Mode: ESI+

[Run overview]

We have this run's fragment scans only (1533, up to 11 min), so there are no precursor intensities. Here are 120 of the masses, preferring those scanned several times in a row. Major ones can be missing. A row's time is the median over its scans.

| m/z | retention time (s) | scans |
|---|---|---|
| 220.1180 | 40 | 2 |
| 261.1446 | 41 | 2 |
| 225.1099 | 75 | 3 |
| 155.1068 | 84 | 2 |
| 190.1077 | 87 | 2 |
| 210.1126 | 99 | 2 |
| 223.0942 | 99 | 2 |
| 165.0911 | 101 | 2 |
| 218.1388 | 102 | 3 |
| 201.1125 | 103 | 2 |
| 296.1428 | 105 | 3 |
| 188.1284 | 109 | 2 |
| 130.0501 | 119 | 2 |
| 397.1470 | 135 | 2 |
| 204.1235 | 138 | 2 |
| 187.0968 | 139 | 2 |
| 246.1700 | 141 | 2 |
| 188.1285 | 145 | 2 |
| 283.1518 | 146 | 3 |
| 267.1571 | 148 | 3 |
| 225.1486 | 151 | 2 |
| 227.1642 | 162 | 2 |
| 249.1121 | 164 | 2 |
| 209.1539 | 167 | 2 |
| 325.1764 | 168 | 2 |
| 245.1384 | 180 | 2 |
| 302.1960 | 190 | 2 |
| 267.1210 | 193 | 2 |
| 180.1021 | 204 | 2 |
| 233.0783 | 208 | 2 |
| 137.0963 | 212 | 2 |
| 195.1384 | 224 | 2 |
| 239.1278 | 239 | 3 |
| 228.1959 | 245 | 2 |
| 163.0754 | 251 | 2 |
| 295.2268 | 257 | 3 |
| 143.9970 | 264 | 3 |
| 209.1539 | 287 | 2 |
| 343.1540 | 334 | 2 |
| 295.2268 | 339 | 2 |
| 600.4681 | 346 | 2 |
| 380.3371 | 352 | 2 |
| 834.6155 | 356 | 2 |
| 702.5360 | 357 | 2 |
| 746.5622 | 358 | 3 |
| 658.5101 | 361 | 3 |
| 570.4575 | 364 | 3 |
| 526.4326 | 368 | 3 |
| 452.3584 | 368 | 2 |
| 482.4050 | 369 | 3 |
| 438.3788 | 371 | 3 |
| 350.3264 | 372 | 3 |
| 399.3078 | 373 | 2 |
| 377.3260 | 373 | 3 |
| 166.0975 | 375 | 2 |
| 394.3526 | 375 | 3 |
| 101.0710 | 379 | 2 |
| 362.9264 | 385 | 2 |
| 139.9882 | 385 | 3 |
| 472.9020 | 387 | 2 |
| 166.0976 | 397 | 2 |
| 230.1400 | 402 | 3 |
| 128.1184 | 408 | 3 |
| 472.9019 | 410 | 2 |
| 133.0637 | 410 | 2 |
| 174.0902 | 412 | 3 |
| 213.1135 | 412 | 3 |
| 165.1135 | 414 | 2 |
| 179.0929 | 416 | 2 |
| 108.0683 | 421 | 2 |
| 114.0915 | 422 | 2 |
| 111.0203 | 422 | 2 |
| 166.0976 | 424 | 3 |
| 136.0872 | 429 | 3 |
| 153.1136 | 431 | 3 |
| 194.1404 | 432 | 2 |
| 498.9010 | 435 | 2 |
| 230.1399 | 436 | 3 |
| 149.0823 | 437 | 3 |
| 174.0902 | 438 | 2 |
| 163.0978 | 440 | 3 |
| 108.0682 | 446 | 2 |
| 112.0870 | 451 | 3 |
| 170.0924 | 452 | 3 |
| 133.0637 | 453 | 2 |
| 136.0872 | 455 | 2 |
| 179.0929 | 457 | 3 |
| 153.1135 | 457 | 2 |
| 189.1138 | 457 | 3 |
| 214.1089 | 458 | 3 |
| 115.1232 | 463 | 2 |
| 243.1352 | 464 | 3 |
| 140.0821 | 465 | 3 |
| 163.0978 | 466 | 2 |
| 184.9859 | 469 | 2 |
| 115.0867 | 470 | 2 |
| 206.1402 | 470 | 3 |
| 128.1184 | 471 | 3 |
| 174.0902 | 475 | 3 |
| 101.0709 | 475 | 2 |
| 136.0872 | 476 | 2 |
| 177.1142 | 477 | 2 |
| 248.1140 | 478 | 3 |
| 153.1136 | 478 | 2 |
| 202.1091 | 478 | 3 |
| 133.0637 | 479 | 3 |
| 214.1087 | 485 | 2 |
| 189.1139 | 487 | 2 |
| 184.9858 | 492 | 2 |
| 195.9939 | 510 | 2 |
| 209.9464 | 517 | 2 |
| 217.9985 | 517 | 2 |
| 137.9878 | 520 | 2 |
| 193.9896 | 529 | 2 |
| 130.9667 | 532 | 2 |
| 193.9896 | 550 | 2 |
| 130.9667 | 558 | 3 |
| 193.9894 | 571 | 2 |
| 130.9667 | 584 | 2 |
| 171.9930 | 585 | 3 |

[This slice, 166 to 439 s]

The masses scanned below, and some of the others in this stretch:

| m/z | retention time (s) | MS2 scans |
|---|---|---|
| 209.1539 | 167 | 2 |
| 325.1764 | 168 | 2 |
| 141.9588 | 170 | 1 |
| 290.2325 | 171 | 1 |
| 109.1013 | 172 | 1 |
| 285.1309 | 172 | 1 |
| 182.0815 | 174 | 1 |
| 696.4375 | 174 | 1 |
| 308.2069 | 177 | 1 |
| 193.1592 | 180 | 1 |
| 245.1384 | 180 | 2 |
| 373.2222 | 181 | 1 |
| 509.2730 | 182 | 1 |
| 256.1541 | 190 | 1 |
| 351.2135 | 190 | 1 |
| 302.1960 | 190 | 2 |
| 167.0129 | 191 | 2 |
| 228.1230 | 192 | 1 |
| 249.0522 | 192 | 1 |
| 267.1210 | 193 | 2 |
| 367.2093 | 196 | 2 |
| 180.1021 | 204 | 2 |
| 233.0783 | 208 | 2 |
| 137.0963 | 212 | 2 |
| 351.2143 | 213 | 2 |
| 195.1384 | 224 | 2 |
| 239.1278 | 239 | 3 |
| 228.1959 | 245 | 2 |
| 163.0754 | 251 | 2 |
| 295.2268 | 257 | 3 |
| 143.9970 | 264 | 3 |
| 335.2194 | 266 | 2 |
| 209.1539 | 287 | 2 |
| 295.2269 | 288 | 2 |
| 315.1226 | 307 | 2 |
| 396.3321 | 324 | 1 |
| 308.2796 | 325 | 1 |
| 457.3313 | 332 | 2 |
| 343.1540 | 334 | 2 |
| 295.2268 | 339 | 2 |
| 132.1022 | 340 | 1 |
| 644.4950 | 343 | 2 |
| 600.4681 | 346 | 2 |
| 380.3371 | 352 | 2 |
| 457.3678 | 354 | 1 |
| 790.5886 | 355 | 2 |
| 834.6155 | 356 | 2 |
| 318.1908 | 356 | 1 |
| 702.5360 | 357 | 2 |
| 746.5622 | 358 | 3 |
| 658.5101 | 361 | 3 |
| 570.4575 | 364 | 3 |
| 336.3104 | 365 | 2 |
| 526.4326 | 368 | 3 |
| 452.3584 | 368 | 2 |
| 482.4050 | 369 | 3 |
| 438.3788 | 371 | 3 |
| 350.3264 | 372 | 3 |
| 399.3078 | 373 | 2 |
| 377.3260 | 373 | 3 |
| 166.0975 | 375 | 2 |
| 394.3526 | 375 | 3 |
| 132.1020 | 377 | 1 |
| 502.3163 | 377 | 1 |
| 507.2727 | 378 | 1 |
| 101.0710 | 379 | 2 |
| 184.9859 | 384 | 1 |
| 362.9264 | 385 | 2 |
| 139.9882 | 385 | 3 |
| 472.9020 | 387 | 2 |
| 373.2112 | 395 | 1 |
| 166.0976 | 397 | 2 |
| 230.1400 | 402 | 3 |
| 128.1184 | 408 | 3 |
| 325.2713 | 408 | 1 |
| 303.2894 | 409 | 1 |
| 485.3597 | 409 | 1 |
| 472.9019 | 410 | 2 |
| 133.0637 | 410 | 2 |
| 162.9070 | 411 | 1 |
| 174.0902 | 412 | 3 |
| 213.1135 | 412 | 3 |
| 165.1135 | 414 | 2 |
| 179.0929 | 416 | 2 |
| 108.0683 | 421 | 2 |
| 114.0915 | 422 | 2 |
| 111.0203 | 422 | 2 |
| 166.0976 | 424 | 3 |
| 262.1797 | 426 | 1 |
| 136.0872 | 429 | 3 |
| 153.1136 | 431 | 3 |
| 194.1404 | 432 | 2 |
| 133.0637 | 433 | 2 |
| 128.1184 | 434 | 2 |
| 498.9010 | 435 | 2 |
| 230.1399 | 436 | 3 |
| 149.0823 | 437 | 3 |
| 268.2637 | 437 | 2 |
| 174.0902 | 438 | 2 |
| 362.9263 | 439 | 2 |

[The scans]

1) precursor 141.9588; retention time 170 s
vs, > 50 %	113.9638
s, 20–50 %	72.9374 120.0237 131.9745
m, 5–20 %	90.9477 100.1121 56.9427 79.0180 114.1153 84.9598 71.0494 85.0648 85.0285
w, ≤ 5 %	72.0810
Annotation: Likely inorganic or metal-containing ion.

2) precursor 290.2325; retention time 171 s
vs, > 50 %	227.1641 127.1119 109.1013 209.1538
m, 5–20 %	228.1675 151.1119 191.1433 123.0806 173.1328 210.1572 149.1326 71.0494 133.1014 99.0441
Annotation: Ion C15H32NO4+, likely [M+NH4]+ of C15H28O4; structure open.
Assigned peaks: 71.0494 = C4H7O+; 99.0441 = C5H7O2+; 109.1013 = C8H13+; 123.0806 = C8H11O+; 127.1119 = C8H15O+; 133.1014 = C10H13+; 149.1326 = C11H17+; 151.1119 = C10H15O+; 173.1328 = C13H17+; 191.1433 = C13H19O+; 209.1538 = C13H21O2+; 227.1641 = C13H23O3+

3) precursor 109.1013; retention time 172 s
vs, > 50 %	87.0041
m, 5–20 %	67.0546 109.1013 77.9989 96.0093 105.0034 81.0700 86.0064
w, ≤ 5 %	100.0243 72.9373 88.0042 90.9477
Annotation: The ion is C8H13+. This scan alone may not settle the call. Much of the strong signal is not assigned to this ion.

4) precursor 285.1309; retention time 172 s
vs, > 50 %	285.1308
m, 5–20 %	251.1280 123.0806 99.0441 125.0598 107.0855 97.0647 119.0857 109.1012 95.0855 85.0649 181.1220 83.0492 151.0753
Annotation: The ion is C12H22NaO6+. This ion alone may not settle the call.
Assigned peaks: 83.0492 = C5H7O+; 85.0649 = C5H9O+; 95.0855 = C7H11+; 97.0647 = C6H9O+; 99.0441 = C5H7O2+; 107.0855 = C8H11+; 109.1012 = C8H13+; 119.0857 = C9H11+; 123.0806 = C8H11O+; 125.0598 = C7H9O2+; 151.0753 = C9H11O2+; 181.1220 = C11H17O2+; 285.1308 = precursor

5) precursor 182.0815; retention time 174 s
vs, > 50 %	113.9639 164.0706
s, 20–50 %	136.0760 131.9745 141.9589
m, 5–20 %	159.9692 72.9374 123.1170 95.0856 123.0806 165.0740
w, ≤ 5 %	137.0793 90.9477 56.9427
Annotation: Ion C9H12NO3+, likely [M+H]+ of C9H11NO3; structure open. Much of the strong signal is not assigned to this ion.

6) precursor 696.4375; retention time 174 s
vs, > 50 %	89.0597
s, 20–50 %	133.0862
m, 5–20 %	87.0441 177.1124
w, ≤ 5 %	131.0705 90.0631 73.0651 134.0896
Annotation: Likely HO-PEG15-OH, OCCOCCOCCOCCOCCOCCOCCOCCOCCOCCOCCOCCOCCOCCOCCO (C30H62O16, [M+NH4]+). Class: Organooxygen compounds.
Assigned peaks: 87.0441 = C4H7O2+; 89.0597 = C4H9O2+; 131.0705 = C6H11O3+; 133.0862 = C6H13O3+; 177.1124 = C8H17O4+
Ranked candidates for C30H62O16 [M+NH4]+: HO-PEG15-OH, OCCOCCOCCOCCOCCOCCOCCOCCOCCOCCOCCOCCOCCOCCOCCO: 0.89; not listed: 0.11

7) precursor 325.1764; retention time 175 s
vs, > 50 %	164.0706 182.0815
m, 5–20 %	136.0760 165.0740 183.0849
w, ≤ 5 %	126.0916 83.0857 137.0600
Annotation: Tentative composition C16H25N2O5+. This spectrum alone may not be enough to confirm it.
Assigned peaks: 126.0916 = C7H12NO+; 136.0760 = C8H10NO+; 164.0706 = C9H10NO2+; 182.0815 = C9H12NO3+

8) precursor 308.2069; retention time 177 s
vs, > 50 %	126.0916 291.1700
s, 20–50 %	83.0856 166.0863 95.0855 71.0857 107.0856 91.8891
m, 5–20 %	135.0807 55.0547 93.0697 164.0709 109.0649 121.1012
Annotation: Tentative composition C14H30NO6+. This scan alone may not settle the call.
Assigned peaks: 55.0547 = C4H7+; 71.0857 = C5H11+; 83.0856 = C6H11+; 93.0697 = C7H9+; 95.0855 = C7H11+; 107.0856 = C8H11+; 109.0649 = C7H9O+; 121.1012 = C9H13+; 126.0916 = C7H12NO+; 135.0807 = C9H11O+; 164.0709 = C9H10NO2+; 166.0863 = C9H12NO2+

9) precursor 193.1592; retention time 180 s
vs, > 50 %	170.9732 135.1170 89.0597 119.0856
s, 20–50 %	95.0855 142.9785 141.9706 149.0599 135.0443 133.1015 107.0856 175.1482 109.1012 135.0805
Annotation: Tentative composition C13H21O+.

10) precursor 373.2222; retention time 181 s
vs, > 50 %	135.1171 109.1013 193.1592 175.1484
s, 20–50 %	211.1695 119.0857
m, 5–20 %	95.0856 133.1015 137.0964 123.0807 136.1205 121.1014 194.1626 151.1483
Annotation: Ion C19H33O7+, likely [M+H]+ of C19H32O7; structure open. Class: Fatty Acyls.
Assigned peaks: 95.0856 = C7H11+; 109.1013 = C8H13+; 119.0857 = C9H11+; 121.1014 = C9H13+; 123.0807 = C8H11O+; 133.1015 = C10H13+; 135.1171 = C10H15+; 137.0964 = C9H13O+; 151.1483 = C11H19+; 175.1484 = C13H19+; 193.1592 = C13H21O+; 211.1695 = C13H23O2+
Ranked candidates for C19H32O7 [M+H]+: CC1=CC(=O)CC(C)(C)C1CCC(C)OC1OC(CO)C(O)C(O)C1O: 0.12; not listed: 0.88

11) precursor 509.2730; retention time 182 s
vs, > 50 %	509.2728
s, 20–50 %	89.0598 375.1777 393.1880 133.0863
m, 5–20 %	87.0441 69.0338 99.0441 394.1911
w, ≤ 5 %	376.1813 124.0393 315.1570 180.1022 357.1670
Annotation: Tentative composition C25H42NaO9+. This ion alone may not settle the call.
Assigned peaks: 69.0338 = C4H5O+; 87.0441 = C4H7O2+; 89.0598 = C4H9O2+; 99.0441 = C5H7O2+; 133.0863 = C6H13O3+; 315.1570 = C17H24NaO4+; 375.1777 = C19H28NaO6+; 393.1880 = C19H30NaO7+; 509.2728 = precursor

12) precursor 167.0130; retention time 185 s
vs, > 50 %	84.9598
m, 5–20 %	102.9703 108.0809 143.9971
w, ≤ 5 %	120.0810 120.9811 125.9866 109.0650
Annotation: Likely inorganic or metal-containing ion.

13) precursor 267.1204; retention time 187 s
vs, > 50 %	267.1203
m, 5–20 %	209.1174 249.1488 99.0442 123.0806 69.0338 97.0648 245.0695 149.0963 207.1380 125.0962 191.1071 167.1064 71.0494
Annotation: Ion C12H20NaO5+, likely [M+Na]+ of C12H20O5; structure open.
Assigned peaks: 69.0338 = C4H5O+; 71.0494 = C4H7O+; 97.0648 = C6H9O+; 99.0442 = C5H7O2+; 123.0806 = C8H11O+; 125.0962 = C8H13O+; 149.0963 = C10H13O+; 167.1064 = C10H15O2+; 191.1071 = C12H15O2+; 209.1174 = C12H17O3+; 267.1203 = precursor

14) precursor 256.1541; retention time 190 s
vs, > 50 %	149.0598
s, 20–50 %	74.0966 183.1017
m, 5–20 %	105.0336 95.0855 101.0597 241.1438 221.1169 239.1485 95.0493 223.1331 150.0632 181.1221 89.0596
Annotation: The ion is C13H22NO4+.

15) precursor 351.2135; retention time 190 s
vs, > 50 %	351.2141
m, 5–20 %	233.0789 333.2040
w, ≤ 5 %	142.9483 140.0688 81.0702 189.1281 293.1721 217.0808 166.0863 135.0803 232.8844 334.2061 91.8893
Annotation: Tentative composition C18H32NaO5+. This scan alone may not settle the call.

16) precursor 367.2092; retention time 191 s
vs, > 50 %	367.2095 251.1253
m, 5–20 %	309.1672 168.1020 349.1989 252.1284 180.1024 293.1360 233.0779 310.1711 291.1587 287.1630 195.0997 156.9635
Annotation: Ion C18H32NaO6+, likely [M+Na]+ of C18H32O6; structure open.
Assigned peaks: 195.0997 = C9H16NaO3+; 251.1253 = C12H20NaO4+; 293.1360 = C14H22NaO5+ (loss of C4H10O); 309.1672 = C15H26NaO5+ (loss of C3H6O); 349.1989 = C18H30NaO5+ (loss of H2O); 367.2095 = precursor

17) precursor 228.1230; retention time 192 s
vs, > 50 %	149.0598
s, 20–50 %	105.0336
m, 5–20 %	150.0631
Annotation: Likely 2-(2-Hydroxyethoxy)ethyl benzoate, O=C(OCCOCCO)c1ccccc1 (C11H14O4, [M+NH4]+). Class: Benzene and substituted derivatives.
Assigned peaks: 105.0336 = C7H5O+ benzoyl; 149.0598 = C9H9O2+
Ranked candidates for C11H14O4 [M+NH4]+: 2-(2-Hydroxyethoxy)ethyl benzoate, O=C(OCCOCCO)c1ccccc1: 0.82; not listed: 0.18

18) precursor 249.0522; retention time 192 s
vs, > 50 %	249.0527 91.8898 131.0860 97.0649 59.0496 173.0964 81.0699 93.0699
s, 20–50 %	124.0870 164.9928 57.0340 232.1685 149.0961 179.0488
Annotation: Appears at about the same time as scan 17, and together they fit one molecule, C11H14O4, as [M+NH4]+ there and [M+K]+ here. The ion is then C11H14KO4+.
Assigned peaks: 57.0340 = C3H5O+; 59.0496 = C3H7O+; 81.0699 = C6H9+; 93.0699 = C7H9+; 97.0649 = C6H9O+; 131.0860 = C10H11+; 149.0961 = C10H13O+ (loss of CHKO3); 249.0527 = precursor

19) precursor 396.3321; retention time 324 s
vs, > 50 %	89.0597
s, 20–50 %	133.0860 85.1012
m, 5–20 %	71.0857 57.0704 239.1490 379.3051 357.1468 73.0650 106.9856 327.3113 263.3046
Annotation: Tentatively 2-[2-[2-[2-(2-decoxyethoxy)ethoxy]ethoxy]ethoxy]ethanol, CCCCCCCCCCOCCOCCOCCOCCOCCO or a related isomer (C20H42O6, [M+NH4]+). Class: Organooxygen compounds.
Assigned peaks: 57.0704 = C4H9+; 71.0857 = C5H11+; 73.0650 = C4H9O+; 85.1012 = C6H13+; 89.0597 = C4H9O2+; 133.0860 = C6H13O3+; 239.1490 = C10H23O6+; 379.3051 = C20H43O6+ (loss of NH3)

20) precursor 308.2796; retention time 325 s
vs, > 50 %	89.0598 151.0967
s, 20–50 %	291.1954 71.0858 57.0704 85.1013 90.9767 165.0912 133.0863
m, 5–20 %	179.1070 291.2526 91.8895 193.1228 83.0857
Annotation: Tentatively 2-[2-(2-decoxyethoxy)ethoxy]ethanol, CCCCCCCCCCOCCOCCOCCO or a related isomer (C16H34O4, [M+NH4]+). Class: Organooxygen compounds.
Assigned peaks: 57.0704 = C4H9+; 71.0858 = C5H11+; 83.0857 = C6H11+; 85.1013 = C6H13+; 151.0967 = C6H15O4+; 291.2526 = C16H35O4+ (loss of NH3)
Ranked candidates for C16H34O4 [M+NH4]+: 2-[2-(2-decoxyethoxy)ethoxy]ethanol, CCCCCCCCCCOCCOCCOCCO: 0.38; 2-[2-[2-(7-methylnonoxy)ethoxy]ethoxy]ethanol, CCC(C)CCCCCCOCCOCCOCCO: 0.04; 2-[2-[2-(8-methylnonoxy)ethoxy]ethoxy]ethanol, CC(C)CCCCCCCOCCOCCOCCO: 0.04; not listed: 0.54

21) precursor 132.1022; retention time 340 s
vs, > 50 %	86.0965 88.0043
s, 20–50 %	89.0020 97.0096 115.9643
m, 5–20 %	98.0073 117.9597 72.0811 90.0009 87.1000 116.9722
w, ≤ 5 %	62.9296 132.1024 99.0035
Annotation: Ion C6H14NO2+, likely [M+H]+ of C6H13NO2; structure open. Much of the strong signal is not assigned to this ion.

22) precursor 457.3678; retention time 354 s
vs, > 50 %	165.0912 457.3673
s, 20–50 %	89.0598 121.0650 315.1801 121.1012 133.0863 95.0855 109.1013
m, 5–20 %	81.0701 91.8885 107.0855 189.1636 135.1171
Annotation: [M+H]+ of C30H48O3; probably Oleanolic acid, CC1(C)CCC2(C(=O)O)CCC3(C)C(=CCC4C5(C)CCC(O)C(C)(C)C5CCC43C)C2C1 or a near isomer.
Assigned peaks: 81.0701 = C6H9+; 95.0855 = C7H11+; 107.0855 = C8H11+; 109.1013 = C8H13+; 121.0650 = C8H9O+; 121.1012 = C9H13+; 135.1171 = C10H15+; 165.0912 = C10H13O2+; 189.1636 = C14H21+; 457.3673 = precursor
Ranked candidates for C30H48O3 [M+H]+: Oleanolic acid, CC1(C)CCC2(C(=O)O)CCC3(C)C(=CCC4C5(C)CCC(O)C(C)(C)C5CCC43C)C2C1: 0.27; Ursolic acid, CC1CCC2(C(=O)O)CCC3(C)C(=CCC4C5(C)CCC(O)C(C)(C)C5CCC43C)C2C1C: 0.14; Katonic acid, CC1(C(=O)O)CCC2(C)CCC3(C)C(=CCC4C5(C)CCC(O)C(C)(C)C5CCC43C)C2C1: 0.12; Betulinic Acid, C=C(C)C1CCC2(C(=O)O)CCC3(C)C(CCC4C5(C)CCC(O)C(C)(C)C5CCC43C)C12: 0.08; Beta-Boswellic acid, CC1CCC2(C)CCC3(C)C(=CCC4C5(C)CCC(O)C(C)(C(=O)O)C5CCC43C)C2C1C: 0.05; not listed: 0.34

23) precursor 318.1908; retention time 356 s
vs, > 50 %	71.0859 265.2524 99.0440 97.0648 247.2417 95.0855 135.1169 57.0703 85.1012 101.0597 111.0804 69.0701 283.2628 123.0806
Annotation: Ion C15H28NO6+, likely [M+NH4]+ of C15H24O6; structure open. This scan alone may not settle the call.
Assigned peaks: 57.0703 = C4H9+; 69.0701 = C5H9+; 71.0859 = C5H11+; 85.1012 = C6H13+; 95.0855 = C7H11+; 97.0648 = C6H9O+; 99.0440 = C5H7O2+; 101.0597 = C5H9O2+; 111.0804 = C7H11O+; 123.0806 = C8H11O+; 135.1169 = C10H15+

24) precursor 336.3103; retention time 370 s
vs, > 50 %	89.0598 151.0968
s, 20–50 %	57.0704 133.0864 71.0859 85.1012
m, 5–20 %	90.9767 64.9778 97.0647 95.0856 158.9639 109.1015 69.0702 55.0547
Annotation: [M+NH4]+ of C18H38O4; probably Triethylene Glycol Monododecyl Ether, CCCCCCCCCCCCOCCOCCOCCO or a near isomer. Class: Organooxygen compounds.
Assigned peaks: 55.0547 = C4H7+; 57.0704 = C4H9+; 69.0702 = C5H9+; 71.0859 = C5H11+; 85.1012 = C6H13+; 95.0856 = C7H11+; 97.0647 = C6H9O+; 109.1015 = C8H13+; 151.0968 = C6H15O4+

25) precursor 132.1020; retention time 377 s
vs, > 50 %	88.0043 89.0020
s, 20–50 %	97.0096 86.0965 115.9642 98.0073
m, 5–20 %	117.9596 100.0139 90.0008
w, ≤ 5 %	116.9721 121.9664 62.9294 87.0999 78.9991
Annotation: The ion is C6H14NO2+. Much of the strong signal is not assigned to this ion.

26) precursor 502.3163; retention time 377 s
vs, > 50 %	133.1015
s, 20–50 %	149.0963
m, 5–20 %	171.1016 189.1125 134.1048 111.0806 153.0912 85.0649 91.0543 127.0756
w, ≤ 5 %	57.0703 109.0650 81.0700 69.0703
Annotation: Level 3: C29H40O6 | [M+NH4]+ | CCCc1ccc(C2OC(C(O)CO)C3OC(c4ccc(CCC)cc4)OC(CCC)C3O2)cc1 or isomer. (Benzenoids / Benzene and substituted derivatives).
Assigned peaks: 85.0649 = C5H9O+; 91.0543 = C7H7+; 109.0650 = C7H9O+; 133.1015 = C10H13+; 149.0963 = C10H13O+; 153.0912 = C9H13O2+; 171.1016 = C9H15O3+; 189.1125 = C9H17O4+

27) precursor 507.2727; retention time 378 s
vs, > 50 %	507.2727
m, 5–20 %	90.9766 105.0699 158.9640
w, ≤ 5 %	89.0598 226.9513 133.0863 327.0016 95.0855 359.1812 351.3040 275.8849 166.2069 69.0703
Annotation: Appears at about the same time as scan 26, and the two masses fit one molecule, C29H40O6, as [M+NH4]+ there and [M+Na]+ here. So this ion is probably C29H40NaO6+.

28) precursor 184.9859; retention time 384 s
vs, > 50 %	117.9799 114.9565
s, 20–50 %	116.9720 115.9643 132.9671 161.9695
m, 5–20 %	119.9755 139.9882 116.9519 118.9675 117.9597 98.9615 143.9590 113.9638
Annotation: Likely inorganic or metal-containing ion.

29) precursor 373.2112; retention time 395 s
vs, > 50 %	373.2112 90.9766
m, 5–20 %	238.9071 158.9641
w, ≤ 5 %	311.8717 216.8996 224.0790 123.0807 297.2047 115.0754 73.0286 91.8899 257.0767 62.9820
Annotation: By mass alone: 123.0807 C8H11O+, 115.0754 C6H11O2+.

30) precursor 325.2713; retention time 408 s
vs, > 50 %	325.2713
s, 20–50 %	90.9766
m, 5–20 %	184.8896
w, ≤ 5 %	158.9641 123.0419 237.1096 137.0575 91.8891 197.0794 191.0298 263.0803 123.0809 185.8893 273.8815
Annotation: The ion is C18H38NaO3+. This ion alone may not settle the call.

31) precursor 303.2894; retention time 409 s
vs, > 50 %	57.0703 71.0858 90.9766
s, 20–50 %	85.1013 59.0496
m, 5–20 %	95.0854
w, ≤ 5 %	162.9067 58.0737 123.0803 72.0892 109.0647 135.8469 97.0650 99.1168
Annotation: Tentatively 1-(1-dodecoxypropan-2-yloxy)propan-2-ol, CCCCCCCCCCCCOCC(C)OCC(C)O or a related isomer (C18H38O3, [M+H]+). Class: Organooxygen compounds.
Assigned peaks: 57.0703 = C4H9+; 59.0496 = C3H7O+; 71.0858 = C5H11+; 85.1013 = C6H13+; 95.0854 = C7H11+

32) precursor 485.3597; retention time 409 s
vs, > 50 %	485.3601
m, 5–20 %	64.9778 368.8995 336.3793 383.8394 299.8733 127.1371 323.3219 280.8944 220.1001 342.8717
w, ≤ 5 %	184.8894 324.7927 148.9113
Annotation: The ion is C29H50NaO4+. This ion alone may not settle the call.

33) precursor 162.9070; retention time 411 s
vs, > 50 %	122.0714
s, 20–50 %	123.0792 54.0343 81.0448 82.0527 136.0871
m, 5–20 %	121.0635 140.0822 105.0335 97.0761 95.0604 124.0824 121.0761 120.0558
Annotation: Not annotated.

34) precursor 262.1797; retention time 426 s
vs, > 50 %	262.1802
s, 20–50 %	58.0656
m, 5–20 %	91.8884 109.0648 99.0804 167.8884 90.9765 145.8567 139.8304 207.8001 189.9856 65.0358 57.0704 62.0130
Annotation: The ion is C16H24NO2+. This scan alone may not settle the call.

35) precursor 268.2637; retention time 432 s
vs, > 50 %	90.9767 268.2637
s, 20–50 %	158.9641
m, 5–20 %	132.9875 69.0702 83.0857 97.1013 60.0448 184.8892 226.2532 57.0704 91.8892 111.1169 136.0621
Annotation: Tentative composition C17H34NO+. Much of the strong signal is not assigned to this ion.

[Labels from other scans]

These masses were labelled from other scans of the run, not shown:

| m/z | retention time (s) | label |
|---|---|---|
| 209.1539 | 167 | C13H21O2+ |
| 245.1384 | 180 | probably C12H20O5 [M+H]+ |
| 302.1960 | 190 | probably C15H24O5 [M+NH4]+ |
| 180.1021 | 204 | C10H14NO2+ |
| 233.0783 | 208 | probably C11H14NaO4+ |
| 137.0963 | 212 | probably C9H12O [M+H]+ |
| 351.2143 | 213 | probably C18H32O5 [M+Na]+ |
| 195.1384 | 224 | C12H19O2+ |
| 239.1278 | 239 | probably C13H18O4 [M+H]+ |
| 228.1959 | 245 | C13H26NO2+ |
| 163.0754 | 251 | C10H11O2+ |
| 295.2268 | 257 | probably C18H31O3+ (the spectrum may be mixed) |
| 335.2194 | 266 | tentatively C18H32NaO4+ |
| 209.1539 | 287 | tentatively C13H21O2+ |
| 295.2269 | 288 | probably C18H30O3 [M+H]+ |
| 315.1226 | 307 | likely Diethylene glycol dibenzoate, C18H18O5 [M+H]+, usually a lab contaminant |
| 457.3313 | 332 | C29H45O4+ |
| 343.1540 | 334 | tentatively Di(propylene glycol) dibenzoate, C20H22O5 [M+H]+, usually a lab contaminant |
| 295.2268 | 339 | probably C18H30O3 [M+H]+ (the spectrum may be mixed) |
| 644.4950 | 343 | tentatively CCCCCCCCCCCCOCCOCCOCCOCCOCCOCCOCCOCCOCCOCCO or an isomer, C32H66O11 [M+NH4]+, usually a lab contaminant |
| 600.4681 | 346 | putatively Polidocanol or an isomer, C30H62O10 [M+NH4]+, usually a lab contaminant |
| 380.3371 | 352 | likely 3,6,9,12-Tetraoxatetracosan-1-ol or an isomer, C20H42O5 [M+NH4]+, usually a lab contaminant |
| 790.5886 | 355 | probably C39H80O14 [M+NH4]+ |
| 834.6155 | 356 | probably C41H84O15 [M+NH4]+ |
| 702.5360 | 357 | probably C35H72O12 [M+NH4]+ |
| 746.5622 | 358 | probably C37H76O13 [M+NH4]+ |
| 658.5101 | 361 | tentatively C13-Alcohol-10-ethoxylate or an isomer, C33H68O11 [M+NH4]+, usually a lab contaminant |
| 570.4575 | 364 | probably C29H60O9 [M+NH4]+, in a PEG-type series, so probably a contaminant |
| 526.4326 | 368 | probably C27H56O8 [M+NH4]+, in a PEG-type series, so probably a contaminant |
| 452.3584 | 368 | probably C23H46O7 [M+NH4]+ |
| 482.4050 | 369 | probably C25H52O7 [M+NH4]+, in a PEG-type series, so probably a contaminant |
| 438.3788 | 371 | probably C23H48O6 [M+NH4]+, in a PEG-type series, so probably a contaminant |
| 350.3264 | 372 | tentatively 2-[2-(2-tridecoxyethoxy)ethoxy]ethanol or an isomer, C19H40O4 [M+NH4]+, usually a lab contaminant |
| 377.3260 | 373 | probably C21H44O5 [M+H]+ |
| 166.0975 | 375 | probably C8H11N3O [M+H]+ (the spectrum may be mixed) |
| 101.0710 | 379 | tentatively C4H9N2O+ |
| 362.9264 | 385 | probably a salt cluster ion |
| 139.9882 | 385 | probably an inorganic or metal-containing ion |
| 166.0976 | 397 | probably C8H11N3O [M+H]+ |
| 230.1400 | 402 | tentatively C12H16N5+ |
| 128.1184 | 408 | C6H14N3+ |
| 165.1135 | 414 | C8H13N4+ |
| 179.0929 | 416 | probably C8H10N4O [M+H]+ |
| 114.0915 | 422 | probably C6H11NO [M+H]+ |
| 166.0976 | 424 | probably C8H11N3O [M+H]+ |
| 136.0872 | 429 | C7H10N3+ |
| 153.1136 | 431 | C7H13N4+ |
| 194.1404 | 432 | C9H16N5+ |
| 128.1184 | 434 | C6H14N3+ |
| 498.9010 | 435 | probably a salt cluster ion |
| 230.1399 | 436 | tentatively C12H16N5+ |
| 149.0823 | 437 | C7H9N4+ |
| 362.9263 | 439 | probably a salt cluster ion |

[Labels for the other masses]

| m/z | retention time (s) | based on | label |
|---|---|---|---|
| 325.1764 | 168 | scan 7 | tentatively C16H25N2O5+ |
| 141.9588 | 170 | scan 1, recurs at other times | probably an inorganic or metal-containing ion (perhaps background, or a peak's tail) |
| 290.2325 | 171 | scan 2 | probably C15H28O4 [M+NH4]+ |
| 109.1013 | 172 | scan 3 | probably C8H13+ (the spectrum may be mixed) |
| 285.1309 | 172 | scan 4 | probably C12H22NaO6+ |
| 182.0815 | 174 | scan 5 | probably C9H11NO3 [M+H]+ (the spectrum may be mixed) |
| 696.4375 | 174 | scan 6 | likely HO-PEG15-OH, C30H62O16 [M+NH4]+, usually a lab contaminant |
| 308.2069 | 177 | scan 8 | tentatively C14H30NO6+ |
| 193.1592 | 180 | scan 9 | tentatively C13H21O+ |
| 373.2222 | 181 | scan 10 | probably C19H32O7 [M+H]+ |
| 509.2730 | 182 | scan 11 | tentatively C25H42NaO9+ |
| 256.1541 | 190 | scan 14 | probably C13H22NO4+ |
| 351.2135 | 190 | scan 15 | tentatively C18H32NaO5+ |
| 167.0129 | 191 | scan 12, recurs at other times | probably an inorganic or metal-containing ion (perhaps background, or a peak's tail) |
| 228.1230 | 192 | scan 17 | likely 2-(2-Hydroxyethoxy)ethyl benzoate, C11H14O4 [M+NH4]+, usually a lab contaminant |
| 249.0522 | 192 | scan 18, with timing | probably [M+K]+ of the molecule that gives 228.1230 (likely 2-(2-Hydroxyethoxy)ethyl benzoate), usually a lab contaminant |
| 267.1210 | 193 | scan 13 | probably C12H20O5 [M+Na]+ |
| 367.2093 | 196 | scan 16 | probably C18H32O6 [M+Na]+ |
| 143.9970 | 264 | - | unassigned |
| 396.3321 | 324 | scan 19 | tentatively 2-[2-[2-[2-(2-decoxyethoxy)ethoxy]ethoxy]ethoxy]ethanol or an isomer, C20H42O6 [M+NH4]+, usually a lab contaminant |
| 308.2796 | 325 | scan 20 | tentatively 2-[2-(2-decoxyethoxy)ethoxy]ethanol or an isomer, C16H34O4 [M+NH4]+, usually a lab contaminant |
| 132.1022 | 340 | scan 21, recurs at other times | probably C6H13NO2 [M+H]+ (the spectrum may be mixed) (perhaps background, or a peak's tail) |
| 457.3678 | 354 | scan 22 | likely Oleanolic acid or an isomer, C30H48O3 [M+H]+ |
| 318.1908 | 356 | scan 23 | probably C15H24O6 [M+NH4]+ |
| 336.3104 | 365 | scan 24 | likely Triethylene Glycol Monododecyl Ether or an isomer, C18H38O4 [M+NH4]+, usually a lab contaminant |
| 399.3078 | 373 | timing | probably [M+Na]+ of the molecule that gives 377.3260 (C21H44O5) |
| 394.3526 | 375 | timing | probably [M+NH4]+ of the molecule that gives 377.3260 (C21H44O5) |
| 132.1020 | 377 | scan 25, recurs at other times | probably C6H14NO2+ (the spectrum may be mixed) (perhaps background, or a peak's tail) |
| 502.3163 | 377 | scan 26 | tentatively CCCc1ccc(C2OC(C(O)CO)C3OC(c4ccc(CCC)cc4)OC(CCC)C3O2)cc1 or an isomer, C29H40O6 [M+NH4]+ |
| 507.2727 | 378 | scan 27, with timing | probably [M+Na]+ of the molecule that gives 502.3163 (C29H40O6) |
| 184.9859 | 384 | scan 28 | probably an inorganic or metal-containing ion |
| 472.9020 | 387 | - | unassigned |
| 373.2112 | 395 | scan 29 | unassigned |
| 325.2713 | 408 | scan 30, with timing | probably [M+Na]+ of the molecule that gives 303.2894 (tentatively 1-(1-dodecoxypropan-2-yloxy)propan-2-ol or an isomer), usually a lab contaminant |
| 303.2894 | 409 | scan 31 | tentatively 1-(1-dodecoxypropan-2-yloxy)propan-2-ol or an isomer, C18H38O3 [M+H]+, usually a lab contaminant |
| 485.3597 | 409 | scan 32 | probably C29H50NaO4+ |
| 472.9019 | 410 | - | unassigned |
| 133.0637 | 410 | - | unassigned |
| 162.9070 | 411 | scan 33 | unassigned |
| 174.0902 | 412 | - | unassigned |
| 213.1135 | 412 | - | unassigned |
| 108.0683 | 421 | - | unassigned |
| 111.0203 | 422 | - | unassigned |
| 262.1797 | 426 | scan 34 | probably C16H24NO2+ |
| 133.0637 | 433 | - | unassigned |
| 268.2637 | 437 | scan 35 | tentatively C17H34NO+ (the spectrum may be mixed) |
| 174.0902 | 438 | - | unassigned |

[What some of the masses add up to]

- At 192 s, 2 masses probably come from one molecule, likely 2-(2-Hydroxyethoxy)ethyl benzoate (C11H14O4), usually a lab contaminant: 228.1230 [M+NH4]+ and 249.0522 [M+K]+.
- At 373 s, 3 masses probably come from one molecule, C21H44O5: 377.3260 [M+H]+, 399.3078 [M+Na]+ and 394.3526 [M+NH4]+.
- At 377 s, 2 masses probably come from one molecule, tentatively CCCc1ccc(C2OC(C(O)CO)C3OC(c4ccc(CCC)cc4)OC(CCC)C3O2)cc1 or an isomer (C29H40O6): 502.3163 [M+NH4]+ and 507.2727 [M+Na]+.
- At 409 s, 2 masses probably come from one molecule, tentatively 1-(1-dodecoxypropan-2-yloxy)propan-2-ol or an isomer (C18H38O3), usually a lab contaminant: 303.2894 [M+H]+ and 325.2713 [M+Na]+.